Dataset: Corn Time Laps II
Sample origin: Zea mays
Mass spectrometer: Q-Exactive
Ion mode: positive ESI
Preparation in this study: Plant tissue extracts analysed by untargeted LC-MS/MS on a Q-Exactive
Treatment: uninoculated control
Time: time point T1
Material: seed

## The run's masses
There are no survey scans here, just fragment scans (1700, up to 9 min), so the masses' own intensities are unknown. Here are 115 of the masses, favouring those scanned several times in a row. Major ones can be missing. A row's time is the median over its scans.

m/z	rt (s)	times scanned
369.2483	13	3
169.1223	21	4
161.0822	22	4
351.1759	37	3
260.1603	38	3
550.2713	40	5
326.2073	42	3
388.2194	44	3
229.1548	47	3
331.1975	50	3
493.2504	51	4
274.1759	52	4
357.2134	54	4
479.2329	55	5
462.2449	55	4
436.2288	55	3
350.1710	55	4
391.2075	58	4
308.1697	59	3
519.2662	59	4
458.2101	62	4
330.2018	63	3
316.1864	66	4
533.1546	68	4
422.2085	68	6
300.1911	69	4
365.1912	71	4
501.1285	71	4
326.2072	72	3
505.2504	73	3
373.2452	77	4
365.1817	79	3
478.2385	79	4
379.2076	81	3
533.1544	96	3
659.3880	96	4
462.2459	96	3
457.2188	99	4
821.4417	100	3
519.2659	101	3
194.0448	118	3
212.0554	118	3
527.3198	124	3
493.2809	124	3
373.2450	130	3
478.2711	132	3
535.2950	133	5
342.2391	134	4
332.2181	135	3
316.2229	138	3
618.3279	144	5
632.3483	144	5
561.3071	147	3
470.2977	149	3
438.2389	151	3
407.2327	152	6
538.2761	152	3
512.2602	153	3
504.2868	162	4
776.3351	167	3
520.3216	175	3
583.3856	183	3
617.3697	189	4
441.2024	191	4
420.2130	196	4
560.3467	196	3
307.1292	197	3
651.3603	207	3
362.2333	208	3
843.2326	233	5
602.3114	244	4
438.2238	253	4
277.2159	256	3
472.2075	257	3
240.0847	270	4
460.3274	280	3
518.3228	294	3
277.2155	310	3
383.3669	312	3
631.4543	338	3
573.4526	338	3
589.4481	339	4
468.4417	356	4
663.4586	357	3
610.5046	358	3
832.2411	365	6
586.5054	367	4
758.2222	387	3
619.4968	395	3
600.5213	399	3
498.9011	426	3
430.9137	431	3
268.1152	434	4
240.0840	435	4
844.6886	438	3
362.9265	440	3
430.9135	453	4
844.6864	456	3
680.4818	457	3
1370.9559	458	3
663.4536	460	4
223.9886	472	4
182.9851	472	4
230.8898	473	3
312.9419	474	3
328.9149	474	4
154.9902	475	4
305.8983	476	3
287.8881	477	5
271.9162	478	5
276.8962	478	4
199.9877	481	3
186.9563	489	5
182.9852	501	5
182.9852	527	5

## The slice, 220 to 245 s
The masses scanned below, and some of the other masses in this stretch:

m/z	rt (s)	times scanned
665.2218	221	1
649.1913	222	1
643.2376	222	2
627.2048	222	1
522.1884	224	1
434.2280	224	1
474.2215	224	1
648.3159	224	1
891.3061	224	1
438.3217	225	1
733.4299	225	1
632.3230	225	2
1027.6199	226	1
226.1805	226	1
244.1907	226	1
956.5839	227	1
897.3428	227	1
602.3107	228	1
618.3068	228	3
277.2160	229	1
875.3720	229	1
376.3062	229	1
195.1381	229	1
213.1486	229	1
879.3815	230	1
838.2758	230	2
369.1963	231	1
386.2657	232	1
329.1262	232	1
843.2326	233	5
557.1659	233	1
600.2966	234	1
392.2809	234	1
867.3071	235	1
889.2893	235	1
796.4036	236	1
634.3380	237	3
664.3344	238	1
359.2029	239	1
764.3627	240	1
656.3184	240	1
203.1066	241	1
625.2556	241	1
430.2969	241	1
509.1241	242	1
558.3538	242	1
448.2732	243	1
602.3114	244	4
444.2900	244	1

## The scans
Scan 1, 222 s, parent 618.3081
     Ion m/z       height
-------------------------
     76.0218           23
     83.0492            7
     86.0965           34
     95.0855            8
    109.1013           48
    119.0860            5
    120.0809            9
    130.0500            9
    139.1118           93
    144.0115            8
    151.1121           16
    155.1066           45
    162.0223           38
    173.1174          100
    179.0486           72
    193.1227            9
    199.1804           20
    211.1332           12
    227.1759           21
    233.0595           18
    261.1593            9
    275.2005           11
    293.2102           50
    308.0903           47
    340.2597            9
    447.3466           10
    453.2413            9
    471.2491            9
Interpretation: Tentative composition C28H48N3O10S+. A better scan would help confirm this. (p = 0.75).
Peak assignments:
76.0218 = C2H6NS+
83.0492 = C5H7O+
86.0965 = C5H12N+
95.0855 = C7H11+
109.1013 = C8H13+
119.0860 = C9H11+
120.0809 = C8H10N+
130.0500 = C5H8NO3+
139.1118 = C9H15O+
144.0115 = C5H6NO2S+
151.1121 = C10H15O+
155.1066 = C9H15O2+
162.0223 = C5H8NO3S+
173.1174 = C9H17O3+
193.1227 = C12H17O2+
199.1804 = C11H23N2O+
211.1332 = C12H19O3+
227.1759 = C12H23N2O2+
261.1593 = C15H21N2O2+
275.2005 = C18H27O2+
340.2597 = C18H34N3O3+
453.2413 = C23H37N2O5S+
471.2491 = C26H35N2O6+

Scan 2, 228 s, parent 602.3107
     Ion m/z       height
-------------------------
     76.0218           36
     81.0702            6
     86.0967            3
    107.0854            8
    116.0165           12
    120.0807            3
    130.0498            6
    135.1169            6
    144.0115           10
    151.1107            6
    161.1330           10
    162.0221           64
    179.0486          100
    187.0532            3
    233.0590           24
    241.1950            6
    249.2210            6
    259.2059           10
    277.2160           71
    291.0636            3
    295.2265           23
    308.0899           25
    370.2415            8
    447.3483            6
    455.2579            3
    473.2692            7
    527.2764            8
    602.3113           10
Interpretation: Likely formula C28H47N3O9S ([M+H]+, ion C28H48N3O9S+). (p = 0.73). Class: Carboxylic acids and derivatives.
Peak assignments:
76.0218 = C2H6NS+
81.0702 = C6H9+
107.0854 = C8H11+
116.0165 = C4H6NOS+
130.0498 = C5H8NO3+
135.1169 = C10H15+
144.0115 = C5H6NO2S+
161.1330 = C12H17+
162.0221 = C5H8NO3S+
241.1950 = C18H25+
249.2210 = C17H29O+
259.2059 = C18H27O+
277.2160 = C18H29O2+
295.2265 = C18H31O3+
308.0899 = C10H18N3O6S+
370.2415 = C20H36NO3S+
473.2692 = C23H41N2O6S+
527.2764 = C26H43N2O7S+ (C2H5NO2 lost)
602.3113 = C28H48N3O9S+ (precursor)
Ranked candidates for C28H47N3O9S [M+H]+:
CCCCCC(=O)CC(C=CCCCCCCCC(=O)O)SCC(NC(=O)CCC(N)C(=O)O)C(=O)NCC(=O)O (in silico), p=0.06
CCCCCC=CC(CC(=O)CCCCCCCC(=O)O)SCC(NC(=O)CCC(N)C(=O)O)C(=O)NCC(=O)O (in silico), p=0.06
something else, p=0.88

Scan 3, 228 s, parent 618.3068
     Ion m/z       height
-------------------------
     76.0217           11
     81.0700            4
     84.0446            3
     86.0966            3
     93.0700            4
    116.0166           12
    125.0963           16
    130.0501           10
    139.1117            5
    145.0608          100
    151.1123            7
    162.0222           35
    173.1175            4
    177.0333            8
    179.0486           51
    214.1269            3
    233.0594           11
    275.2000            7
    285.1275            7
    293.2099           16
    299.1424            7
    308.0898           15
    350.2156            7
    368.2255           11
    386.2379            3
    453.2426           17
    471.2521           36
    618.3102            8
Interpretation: Tentative composition C28H48N3O10S+. (p = 0.56).
Peak assignments:
76.0217 = C2H6NS+
116.0166 = C4H6NOS+
125.0963 = C8H13O+
130.0501 = C5H8NO3+
139.1117 = C9H15O+
145.0608 = C5H9N2O3+
151.1123 = C10H15O+
162.0222 = C5H8NO3S+
173.1175 = C9H17O3+
275.2000 = C18H27O2+
308.0898 = C10H18N3O6S+
368.2255 = C20H34NO3S+
471.2521 = C23H39N2O6S+
618.3102 = C28H48N3O10S+ (precursor)

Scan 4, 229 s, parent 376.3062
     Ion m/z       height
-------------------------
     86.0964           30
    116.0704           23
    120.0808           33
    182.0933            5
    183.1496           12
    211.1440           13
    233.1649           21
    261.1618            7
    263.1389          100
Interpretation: Low-mass fragments fit 120.0808 C8H10N+, 116.0704 C5H10NO2+, 86.0964 C5H12N+. Possible markers: 120.0808 (phenylalanine immonium), 86.0964 (leucine or isoleucine immonium). No formula scored well. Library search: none.

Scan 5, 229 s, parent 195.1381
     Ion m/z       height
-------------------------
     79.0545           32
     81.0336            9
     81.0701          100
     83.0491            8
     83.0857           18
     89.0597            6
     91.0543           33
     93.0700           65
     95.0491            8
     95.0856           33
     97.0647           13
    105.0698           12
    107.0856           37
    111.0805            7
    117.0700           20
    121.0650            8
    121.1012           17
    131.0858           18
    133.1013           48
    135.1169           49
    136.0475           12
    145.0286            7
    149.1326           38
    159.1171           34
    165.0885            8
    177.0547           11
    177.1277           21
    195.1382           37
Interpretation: Composition C12H19O2+; not identified further. (p = 1.00).
Peak assignments:
79.0545 = C6H7+
81.0336 = C5H5O+
81.0701 = C6H9+
83.0491 = C5H7O+
83.0857 = C6H11+
91.0543 = C7H7+
93.0700 = C7H9+
95.0491 = C6H7O+
95.0856 = C7H11+
97.0647 = C6H9O+ (C6H10O lost)
105.0698 = C8H9+ (C4H10O2 lost)
107.0856 = C8H11+ (C4H8O2 lost)
111.0805 = C7H11O+ (C5H8O lost)
117.0700 = C9H9+
121.0650 = C8H9O+ (C4H10O lost)
121.1012 = C9H13+ (C3H6O2 lost)
131.0858 = C10H11+
133.1013 = C10H13+ (C2H6O2 lost)
135.1169 = C10H15+ (C2H4O2 lost)
149.1326 = C11H17+ (CH2O2 lost)
159.1171 = C12H15+ (2 H2O lost)
177.1277 = C12H17O+ (H2O lost)
195.1382 = C12H19O2+ (precursor)

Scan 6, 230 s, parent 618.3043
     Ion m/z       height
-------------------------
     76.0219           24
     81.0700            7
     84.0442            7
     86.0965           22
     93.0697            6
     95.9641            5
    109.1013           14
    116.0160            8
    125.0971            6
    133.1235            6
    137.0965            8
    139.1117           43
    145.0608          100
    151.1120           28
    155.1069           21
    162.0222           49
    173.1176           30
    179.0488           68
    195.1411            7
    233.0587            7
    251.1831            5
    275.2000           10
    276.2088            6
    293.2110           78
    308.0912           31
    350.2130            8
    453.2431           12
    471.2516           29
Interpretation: Tentative composition C28H48N3O10S+. (p = 0.56).
Peak assignments:
76.0219 = C2H6NS+
81.0700 = C6H9+
84.0442 = C4H6NO+
86.0965 = C5H12N+
93.0697 = C7H9+
109.1013 = C8H13+
116.0160 = C4H6NOS+
125.0971 = C8H13O+
137.0965 = C9H13O+
139.1117 = C9H15O+
145.0608 = C5H9N2O3+
151.1120 = C10H15O+
155.1069 = C9H15O2+
162.0222 = C5H8NO3S+
173.1176 = C9H17O3+
251.1831 = C16H27S+
275.2000 = C18H27O2+
293.2110 = C18H29O3+

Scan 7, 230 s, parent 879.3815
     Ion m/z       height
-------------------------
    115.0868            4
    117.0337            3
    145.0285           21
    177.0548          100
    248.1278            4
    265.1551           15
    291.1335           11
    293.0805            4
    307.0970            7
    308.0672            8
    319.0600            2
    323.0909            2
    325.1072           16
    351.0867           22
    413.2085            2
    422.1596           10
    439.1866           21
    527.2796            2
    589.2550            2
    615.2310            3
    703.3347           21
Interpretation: Likely formula C48H54N4O12 ([M+H]+, ion C48H55N4O12+). (p = 0.87).
Peak assignments:
145.0285 = C9H5O2+
177.0548 = C10H9O3+
265.1551 = C14H21N2O3+
291.1335 = C15H19N2O4+
308.0672 = C16H10N3O4+
422.1596 = C24H24NO6+
439.1866 = C24H27N2O6+

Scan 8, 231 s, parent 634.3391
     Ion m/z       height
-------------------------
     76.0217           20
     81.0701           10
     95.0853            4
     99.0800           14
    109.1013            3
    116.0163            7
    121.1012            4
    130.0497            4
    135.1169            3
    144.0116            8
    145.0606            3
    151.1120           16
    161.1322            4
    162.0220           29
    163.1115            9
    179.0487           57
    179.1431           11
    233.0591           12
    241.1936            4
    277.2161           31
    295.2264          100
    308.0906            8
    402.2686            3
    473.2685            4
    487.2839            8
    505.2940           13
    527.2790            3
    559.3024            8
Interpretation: Tentative composition C29H52N3O10S+. (p = 0.59).
Peak assignments:
76.0217 = C2H6NS+
81.0701 = C6H9+
95.0853 = C7H11+
99.0800 = C6H11O+
116.0163 = C4H6NOS+
121.1012 = C9H13+
144.0116 = C5H6NO2S+
151.1120 = C10H15O+
162.0220 = C5H8NO3S+
163.1115 = C11H15O+
179.1431 = C12H19O+
277.2161 = C18H29O2+
295.2264 = C18H31O3+
473.2685 = C23H41N2O6S+
487.2839 = C24H43N2O6S+
505.2940 = C24H45N2O7S+
559.3024 = C27H47N2O8S+ (C2H5NO2 lost)
Ranked candidates for C29H51N3O10S [M+H]+:
CCCCCC(O)C(CC(=O)CCCCCCCCC(=O)OC)SCC(NC(=O)CCC(N)C(=O)O)C(=O)NCC(=O)O (in silico), p=0.08
CCCCCCC(=O)CC(SCC(NC(=O)CCC(N)C(=O)O)C(=O)NCC(=O)O)C(O)CCCCCCCC(=O)OC (in silico), p=0.04
something else, p=0.88

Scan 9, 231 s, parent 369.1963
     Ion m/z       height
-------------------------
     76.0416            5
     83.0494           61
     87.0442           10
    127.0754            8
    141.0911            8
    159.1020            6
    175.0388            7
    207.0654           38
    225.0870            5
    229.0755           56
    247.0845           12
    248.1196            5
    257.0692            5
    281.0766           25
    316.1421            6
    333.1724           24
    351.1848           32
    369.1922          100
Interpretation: Precursor loses H2O to 351.1848. Low-mass fragments fit 159.1020 C8H15O3+, 141.0911 C8H13O2+, 87.0442 C4H7O2+, 83.0494 C5H7O+. No formula scored well. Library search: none.

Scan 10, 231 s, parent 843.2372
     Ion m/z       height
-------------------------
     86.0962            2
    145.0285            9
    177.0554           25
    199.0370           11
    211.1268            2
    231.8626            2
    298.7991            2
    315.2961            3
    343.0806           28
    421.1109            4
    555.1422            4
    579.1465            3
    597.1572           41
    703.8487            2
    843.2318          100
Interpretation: Likely formula C38H44O20 ([M+Na]+, ion C38H44NaO20+). (p = 0.97). Class: Carboxylic acids and derivatives.
Peak assignments:
145.0285 = C9H5O2+
177.0554 = C10H9O3+
199.0370 = C10H8NaO3+
555.1422 = C17H31O20+
579.1465 = C28H28NaO12+
597.1572 = C28H30NaO13+
843.2318 = C38H44NaO20+ (precursor)

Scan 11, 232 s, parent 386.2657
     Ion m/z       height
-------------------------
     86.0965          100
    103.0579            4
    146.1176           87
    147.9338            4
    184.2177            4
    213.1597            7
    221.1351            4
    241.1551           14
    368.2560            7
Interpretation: Likely formula C19H35N3O5 ([M+H]+, ion C19H36N3O5+). (p = 0.99).
Peak assignments:
86.0965 = C5H12N+
146.1176 = C7H16NO2+
213.1597 = C11H21N2O2+
241.1551 = C12H21N2O3+
368.2560 = C19H34N3O4+ (H2O lost)

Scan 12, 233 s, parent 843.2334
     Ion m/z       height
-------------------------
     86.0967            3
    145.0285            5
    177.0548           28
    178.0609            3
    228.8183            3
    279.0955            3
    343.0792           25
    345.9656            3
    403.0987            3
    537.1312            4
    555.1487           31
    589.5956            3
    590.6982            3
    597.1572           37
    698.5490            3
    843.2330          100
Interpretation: [M+Na]+ of C38H44O20; a weak lead is COc1cc(C=CC(=O)OCC2OC(COC(C)=O)(OC3OC(COC(C)=O)C(O)C(O)C3OC(C)=O)C(OC(=O)C=Cc3ccc(O)c(OC)c3)C2O)ccc1O or something close to it. (p = 0.53). Class: Carboxylic acids and derivatives.
Peak assignments:
145.0285 = C9H5O2+
177.0548 = C10H9O3+
343.0792 = C16H16NaO7+
537.1312 = C17H29O19+
597.1572 = C28H30NaO13+
843.2330 = C38H44NaO20+ (precursor)

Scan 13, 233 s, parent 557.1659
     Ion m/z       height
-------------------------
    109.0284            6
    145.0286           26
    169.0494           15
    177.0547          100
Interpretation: Composition C28H29O12+; not identified further. (p = 0.91). Class: Cinnamic acids and derivatives.
Peak assignments:
109.0284 = C6H5O2+
145.0286 = C9H5O2+
169.0494 = C8H9O4+
177.0547 = C10H9O3+

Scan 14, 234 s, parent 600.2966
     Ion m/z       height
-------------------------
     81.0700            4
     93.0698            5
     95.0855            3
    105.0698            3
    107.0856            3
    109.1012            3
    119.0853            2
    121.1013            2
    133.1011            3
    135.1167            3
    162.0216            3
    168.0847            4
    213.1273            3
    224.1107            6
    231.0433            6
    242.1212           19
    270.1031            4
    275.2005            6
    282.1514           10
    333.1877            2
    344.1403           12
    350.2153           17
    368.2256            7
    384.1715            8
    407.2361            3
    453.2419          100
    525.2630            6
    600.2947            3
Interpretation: Tentative composition C28H46N3O9S+. A better scan would help confirm this. (p = 0.59).
Peak assignments:
81.0700 = C6H9+
93.0698 = C7H9+
224.1107 = C12H18NOS+
242.1212 = C12H20NO2S+
275.2005 = C18H27O2+
282.1514 = C15H24NO2S+
344.1403 = C15H24N2O5S+•
350.2153 = C20H32NO2S+
368.2256 = C20H34NO3S+
453.2419 = C23H37N2O5S+
525.2630 = C26H41N2O7S+ (C2H5NO2 lost)
600.2947 = C28H46N3O9S+ (precursor)

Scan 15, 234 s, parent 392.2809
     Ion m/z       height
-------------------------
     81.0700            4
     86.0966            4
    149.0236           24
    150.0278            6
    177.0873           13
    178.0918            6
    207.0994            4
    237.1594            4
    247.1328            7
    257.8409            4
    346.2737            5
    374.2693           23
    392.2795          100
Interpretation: Tentative composition C23H38NO4+. (p = 0.76).
Peak assignments:
81.0700 = C6H9+
86.0966 = C5H12N+
149.0236 = C8H5O3+
247.1328 = C15H19O3+
346.2737 = C22H36NO2+ (CH2O2 lost)
374.2693 = C23H36NO3+ (H2O lost)
392.2795 = C23H38NO4+ (precursor)

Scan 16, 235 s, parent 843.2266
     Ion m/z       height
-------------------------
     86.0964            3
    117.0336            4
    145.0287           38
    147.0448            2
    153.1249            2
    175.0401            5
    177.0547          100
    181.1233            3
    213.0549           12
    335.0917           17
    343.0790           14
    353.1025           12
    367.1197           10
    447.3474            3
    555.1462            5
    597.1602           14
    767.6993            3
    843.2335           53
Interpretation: [M+Na]+ of C38H44O20; a weak lead is COc1cc(C=CC(=O)OCC2OC(COC(C)=O)(OC3OC(COC(C)=O)C(O)C(O)C3OC(C)=O)C(OC(=O)C=Cc3ccc(O)c(OC)c3)C2O)ccc1O or something close to it. (p = 0.52). Class: Carboxylic acids and derivatives. A better scan would help confirm this.
Peak assignments:
145.0287 = C9H5O2+
177.0547 = C10H9O3+
213.0549 = C13H9O3+
335.0917 = C20H15O5+
343.0790 = C16H16NaO7+
353.1025 = C20H17O6+
555.1462 = C26H28NaO12+
843.2335 = C38H44NaO20+ (precursor)

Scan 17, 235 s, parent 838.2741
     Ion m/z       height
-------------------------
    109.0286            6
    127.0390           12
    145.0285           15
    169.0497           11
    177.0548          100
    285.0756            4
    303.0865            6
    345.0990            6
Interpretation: Comes out with scan 12, and the two masses fit one molecule, C38H44O20, as [M+Na]+ there and [M+NH4]+ here. Without that clue: [M+NH4]+ of C38H44O20: Smiglaside C (Not validated), COc1cc(C=CC(=O)OCC2OC(CO)(OC3OC(COC(C)=O)C(OC(C)=O)C(O)C3OC(C)=O)C(OC(=O)C=Cc3ccc(O)c(OC)c3)C2O)ccc1O, or an isomer much like it. (p = 0.97). Class: Carboxylic acids and derivatives.
Peak assignments:
109.0286 = C6H5O2+
127.0390 = C6H7O3+
145.0285 = C9H5O2+
169.0497 = C8H9O4+
177.0548 = C10H9O3+
285.0756 = C16H13O5+
303.0865 = C16H15O6+
Ranked candidates for C38H44O20 [M+NH4]+:
Smiglaside C (Not validated), COc1cc(C=CC(=O)OCC2OC(CO)(OC3OC(COC(C)=O)C(OC(C)=O)C(O)C3OC(C)=O)C(OC(=O)C=Cc3ccc(O)c(OC)c3)C2O)ccc1O, p=0.35
COc1cc(C=CC(=O)OCC2OC(COC(C)=O)(OC3OC(COC(C)=O)C(O)C(O)C3O)C(OC(=O)C=Cc3ccc(O)c(OC)c3)C2OC(C)=O)ccc1O, p=0.03
something else, p=0.62

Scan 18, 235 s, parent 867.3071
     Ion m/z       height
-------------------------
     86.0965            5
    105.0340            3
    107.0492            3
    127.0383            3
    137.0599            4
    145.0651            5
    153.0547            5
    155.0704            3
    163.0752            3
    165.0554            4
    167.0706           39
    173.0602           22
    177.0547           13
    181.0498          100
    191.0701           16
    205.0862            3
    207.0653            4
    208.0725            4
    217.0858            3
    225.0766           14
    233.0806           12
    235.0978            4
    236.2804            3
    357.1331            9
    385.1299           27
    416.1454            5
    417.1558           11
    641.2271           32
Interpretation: Likely formula C44H50O18 ([M+H]+, ion C44H51O18+). (p = 0.84).
Peak assignments:
137.0599 = C8H9O2+
145.0651 = C10H9O+
153.0547 = C8H9O3+
165.0554 = C9H9O3+
167.0706 = C9H11O3+
173.0602 = C11H9O2+
177.0547 = C10H9O3+
181.0498 = C9H9O4+
191.0701 = C11H11O3+
207.0653 = C11H11O4+
225.0766 = C11H13O5+
233.0806 = C13H13O4+
357.1331 = C20H21O6+
385.1299 = C21H21O7+
417.1558 = C22H25O8+
641.2271 = C26H41O18+
Ranked candidates for C44H50O18 [M+H]+:
COc1cc(C(=O)C(CO)Oc2c(OC)cc(C3OCC4C(c5cc(OC)c(OC(CO)C(=O)c6cc(OC)c(O)c(OC)c6)c(OC)c5)OCC34)cc2OC)cc(OC)c1O (in silico), p=0.13
something else, p=0.87

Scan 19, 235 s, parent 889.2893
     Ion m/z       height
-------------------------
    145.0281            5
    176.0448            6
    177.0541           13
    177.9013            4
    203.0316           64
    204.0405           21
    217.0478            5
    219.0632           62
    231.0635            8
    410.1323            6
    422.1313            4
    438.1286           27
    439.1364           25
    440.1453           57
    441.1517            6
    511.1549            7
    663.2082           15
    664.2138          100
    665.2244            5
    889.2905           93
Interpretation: Comes out with scan 18, and the two masses fit one molecule, C44H50O18, as [M+H]+ there and [M+Na]+ here. So this ion is probably C44H50NaO18+.
Peak assignments:
145.0281 = C9H5O2+
177.0541 = C10H9O3+
203.0316 = C9H8NaO4+
204.0405 = C9H9NaO4+•
217.0478 = C10H10NaO4+
219.0632 = C10H12NaO4+
231.0635 = C11H12NaO4+
438.1286 = C22H23NaO8+•
439.1364 = C22H24NaO8+
889.2905 = C44H50NaO18+ (precursor)
Ranked candidates for C44H50O18 [M+Na]+:
COc1cc(C(=O)C(CO)Oc2c(OC)cc(C3OCC4C(c5cc(OC)c(OC(CO)C(=O)c6cc(OC)c(O)c(OC)c6)c(OC)c5)OCC34)cc2OC)cc(OC)c1O (in silico), p=0.20
something else, p=0.80

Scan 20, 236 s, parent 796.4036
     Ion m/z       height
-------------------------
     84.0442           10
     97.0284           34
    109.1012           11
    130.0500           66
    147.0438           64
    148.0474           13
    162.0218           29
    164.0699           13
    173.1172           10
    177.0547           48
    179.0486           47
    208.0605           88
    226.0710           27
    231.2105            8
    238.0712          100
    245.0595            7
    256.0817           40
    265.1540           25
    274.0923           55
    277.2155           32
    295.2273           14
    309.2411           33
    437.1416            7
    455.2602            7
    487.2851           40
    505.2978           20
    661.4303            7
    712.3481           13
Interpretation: Low-mass fragments fit 130.0500 C5H8NO3+, 109.1012 C8H13+, 84.0442 C4H6NO+. No formula scored well. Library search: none.

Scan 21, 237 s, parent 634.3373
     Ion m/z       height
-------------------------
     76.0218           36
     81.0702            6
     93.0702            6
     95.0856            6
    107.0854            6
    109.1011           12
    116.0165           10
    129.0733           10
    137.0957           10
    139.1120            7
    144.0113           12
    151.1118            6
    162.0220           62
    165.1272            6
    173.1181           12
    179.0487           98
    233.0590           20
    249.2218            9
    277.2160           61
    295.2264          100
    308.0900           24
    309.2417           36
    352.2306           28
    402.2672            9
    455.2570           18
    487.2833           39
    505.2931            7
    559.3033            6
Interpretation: Tentative composition C29H52N3O10S+. (p = 0.59).
Peak assignments:
76.0218 = C2H6NS+
81.0702 = C6H9+
93.0702 = C7H9+
95.0856 = C7H11+
107.0854 = C8H11+
109.1011 = C8H13+
116.0165 = C4H6NOS+
129.0733 = C7H13S+
137.0957 = C9H13O+
139.1120 = C9H15O+
144.0113 = C5H6NO2S+
151.1118 = C10H15O+
162.0220 = C5H8NO3S+
165.1272 = C11H17O+
173.1181 = C9H17O3+
249.2218 = C17H29O+
277.2160 = C18H29O2+
295.2264 = C18H31O3+
308.0900 = C10H18N3O6S+
309.2417 = C19H33O3+
352.2306 = C20H34NO2S+
402.2672 = C21H40NO4S+
455.2570 = C23H39N2O5S+
487.2833 = C24H43N2O6S+
505.2931 = C24H45N2O7S+
559.3033 = C27H47N2O8S+ (C2H5NO2 lost)
Ranked candidates for C29H51N3O10S [M+H]+:
CCCCCC(O)C(CC(=O)CCCCCCCCC(=O)OC)SCC(NC(=O)CCC(N)C(=O)O)C(=O)NCC(=O)O (in silico), p=0.08
CCCCCCC(=O)CC(SCC(NC(=O)CCC(N)C(=O)O)C(=O)NCC(=O)O)C(O)CCCCCCCC(=O)OC (in silico), p=0.04
something else, p=0.88

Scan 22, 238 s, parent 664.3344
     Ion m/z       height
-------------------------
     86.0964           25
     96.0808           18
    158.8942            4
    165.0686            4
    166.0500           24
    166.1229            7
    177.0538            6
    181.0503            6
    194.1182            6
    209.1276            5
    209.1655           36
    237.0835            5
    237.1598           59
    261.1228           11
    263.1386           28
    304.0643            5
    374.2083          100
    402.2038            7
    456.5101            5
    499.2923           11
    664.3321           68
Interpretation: Low-mass fragments fit 166.1229 C10H16NO+, 96.0808 C6H10N+, 86.0964 C5H12N+. Possible markers: 86.0964 (leucine or isoleucine immonium). No formula scored well. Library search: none.

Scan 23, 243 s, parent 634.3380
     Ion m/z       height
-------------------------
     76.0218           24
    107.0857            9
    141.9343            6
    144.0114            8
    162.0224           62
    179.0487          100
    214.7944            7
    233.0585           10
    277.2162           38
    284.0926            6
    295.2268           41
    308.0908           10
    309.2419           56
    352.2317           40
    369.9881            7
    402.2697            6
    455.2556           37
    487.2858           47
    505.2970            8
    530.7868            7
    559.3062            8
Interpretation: Tentative composition C29H52N3O10S+. (p = 0.59).
Peak assignments:
76.0218 = C2H6NS+
107.0857 = C8H11+
144.0114 = C5H6NO2S+
162.0224 = C5H8NO3S+
277.2162 = C18H29O2+
295.2268 = C18H31O3+
309.2419 = C19H33O3+
487.2858 = C24H43N2O6S+
559.3062 = C27H47N2O8S+ (C2H5NO2 lost)
Ranked candidates for C29H51N3O10S [M+H]+:
CCCCCC(O)C(CC(=O)CCCCCCCCC(=O)OC)SCC(NC(=O)CCC(N)C(=O)O)C(=O)NCC(=O)O (in silico), p=0.08
CCCCCCC(=O)CC(SCC(NC(=O)CCC(N)C(=O)O)C(=O)NCC(=O)O)C(O)CCCCCCCC(=O)OC (in silico), p=0.04
something else, p=0.88

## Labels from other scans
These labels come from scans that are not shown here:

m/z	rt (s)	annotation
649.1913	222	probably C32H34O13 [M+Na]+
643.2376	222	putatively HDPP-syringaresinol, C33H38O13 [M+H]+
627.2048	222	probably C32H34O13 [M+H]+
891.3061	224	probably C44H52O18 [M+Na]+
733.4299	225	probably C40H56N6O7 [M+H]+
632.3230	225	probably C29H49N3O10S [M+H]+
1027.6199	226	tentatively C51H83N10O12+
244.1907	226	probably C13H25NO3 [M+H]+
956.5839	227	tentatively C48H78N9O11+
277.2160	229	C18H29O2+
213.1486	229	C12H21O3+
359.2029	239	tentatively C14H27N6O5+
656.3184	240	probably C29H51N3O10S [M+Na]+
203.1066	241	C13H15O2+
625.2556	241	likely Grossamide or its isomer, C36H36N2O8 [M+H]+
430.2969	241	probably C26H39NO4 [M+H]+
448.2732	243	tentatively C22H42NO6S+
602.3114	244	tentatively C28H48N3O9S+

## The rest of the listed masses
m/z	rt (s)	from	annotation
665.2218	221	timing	probably [M+Na]+ of the molecule that gives 643.2376 (putatively HDPP-syringaresinol)
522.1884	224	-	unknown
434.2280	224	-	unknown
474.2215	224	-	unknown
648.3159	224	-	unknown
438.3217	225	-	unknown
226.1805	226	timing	probably [M+H-H2O]+ of the molecule that gives 244.1907 (C13H25NO3)
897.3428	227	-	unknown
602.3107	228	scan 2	probably C28H47N3O9S [M+H]+
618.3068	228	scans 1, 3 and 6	tentatively C28H48N3O10S+
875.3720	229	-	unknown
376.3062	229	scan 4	unknown
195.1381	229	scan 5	C12H19O2+
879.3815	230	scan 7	probably C48H54N4O12 [M+H]+
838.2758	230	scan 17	Smiglaside C (Not validated) or an isomer, C38H44O20 [M+NH4]+
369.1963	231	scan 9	unknown
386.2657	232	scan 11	probably C19H35N3O5 [M+H]+
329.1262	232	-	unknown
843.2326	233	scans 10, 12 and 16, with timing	tentatively COc1cc(C=CC(=O)OCC2OC(COC(C)=O)(OC3OC(COC(C)=O)C(O)C(O)C3OC(C)=O)C(OC(=O)C=Cc3ccc(O)c(OC)c3)C2O)ccc1O or an isomer, C38H44O20 [M+Na]+, though it may just be [M+Na]+ of the molecule that gives 838.2758 (Smiglaside C (Not validated) or an isomer)
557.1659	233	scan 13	C28H29O12+
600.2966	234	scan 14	tentatively C28H46N3O9S+
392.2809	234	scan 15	tentatively C23H38NO4+
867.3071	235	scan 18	probably C44H50O18 [M+H]+
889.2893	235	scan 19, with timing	probably [M+Na]+ of the molecule that gives 867.3071 (C44H50O18)
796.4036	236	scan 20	unknown
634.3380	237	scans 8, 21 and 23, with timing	probably [M+H]+ of the molecule that gives 656.3184 (C29H51N3O10S)
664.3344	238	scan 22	unknown
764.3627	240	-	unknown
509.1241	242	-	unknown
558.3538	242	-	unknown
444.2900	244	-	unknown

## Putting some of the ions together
- At 222 s, 2 masses probably come from one molecule, putatively HDPP-syringaresinol (C33H38O13): 643.2376 [M+H]+ and 665.2218 [M+Na]+.
- At 226 s, 2 masses probably come from one molecule, C13H25NO3: 244.1907 [M+H]+ and 226.1805 [M+H-H2O]+.
- At 235 s, 2 masses probably come from one molecule, C44H50O18: 867.3071 [M+H]+ and 889.2893 [M+Na]+.
- At 240 s, 2 masses probably come from one molecule, C29H51N3O10S: 656.3184 [M+Na]+ and 634.3380 [M+H]+.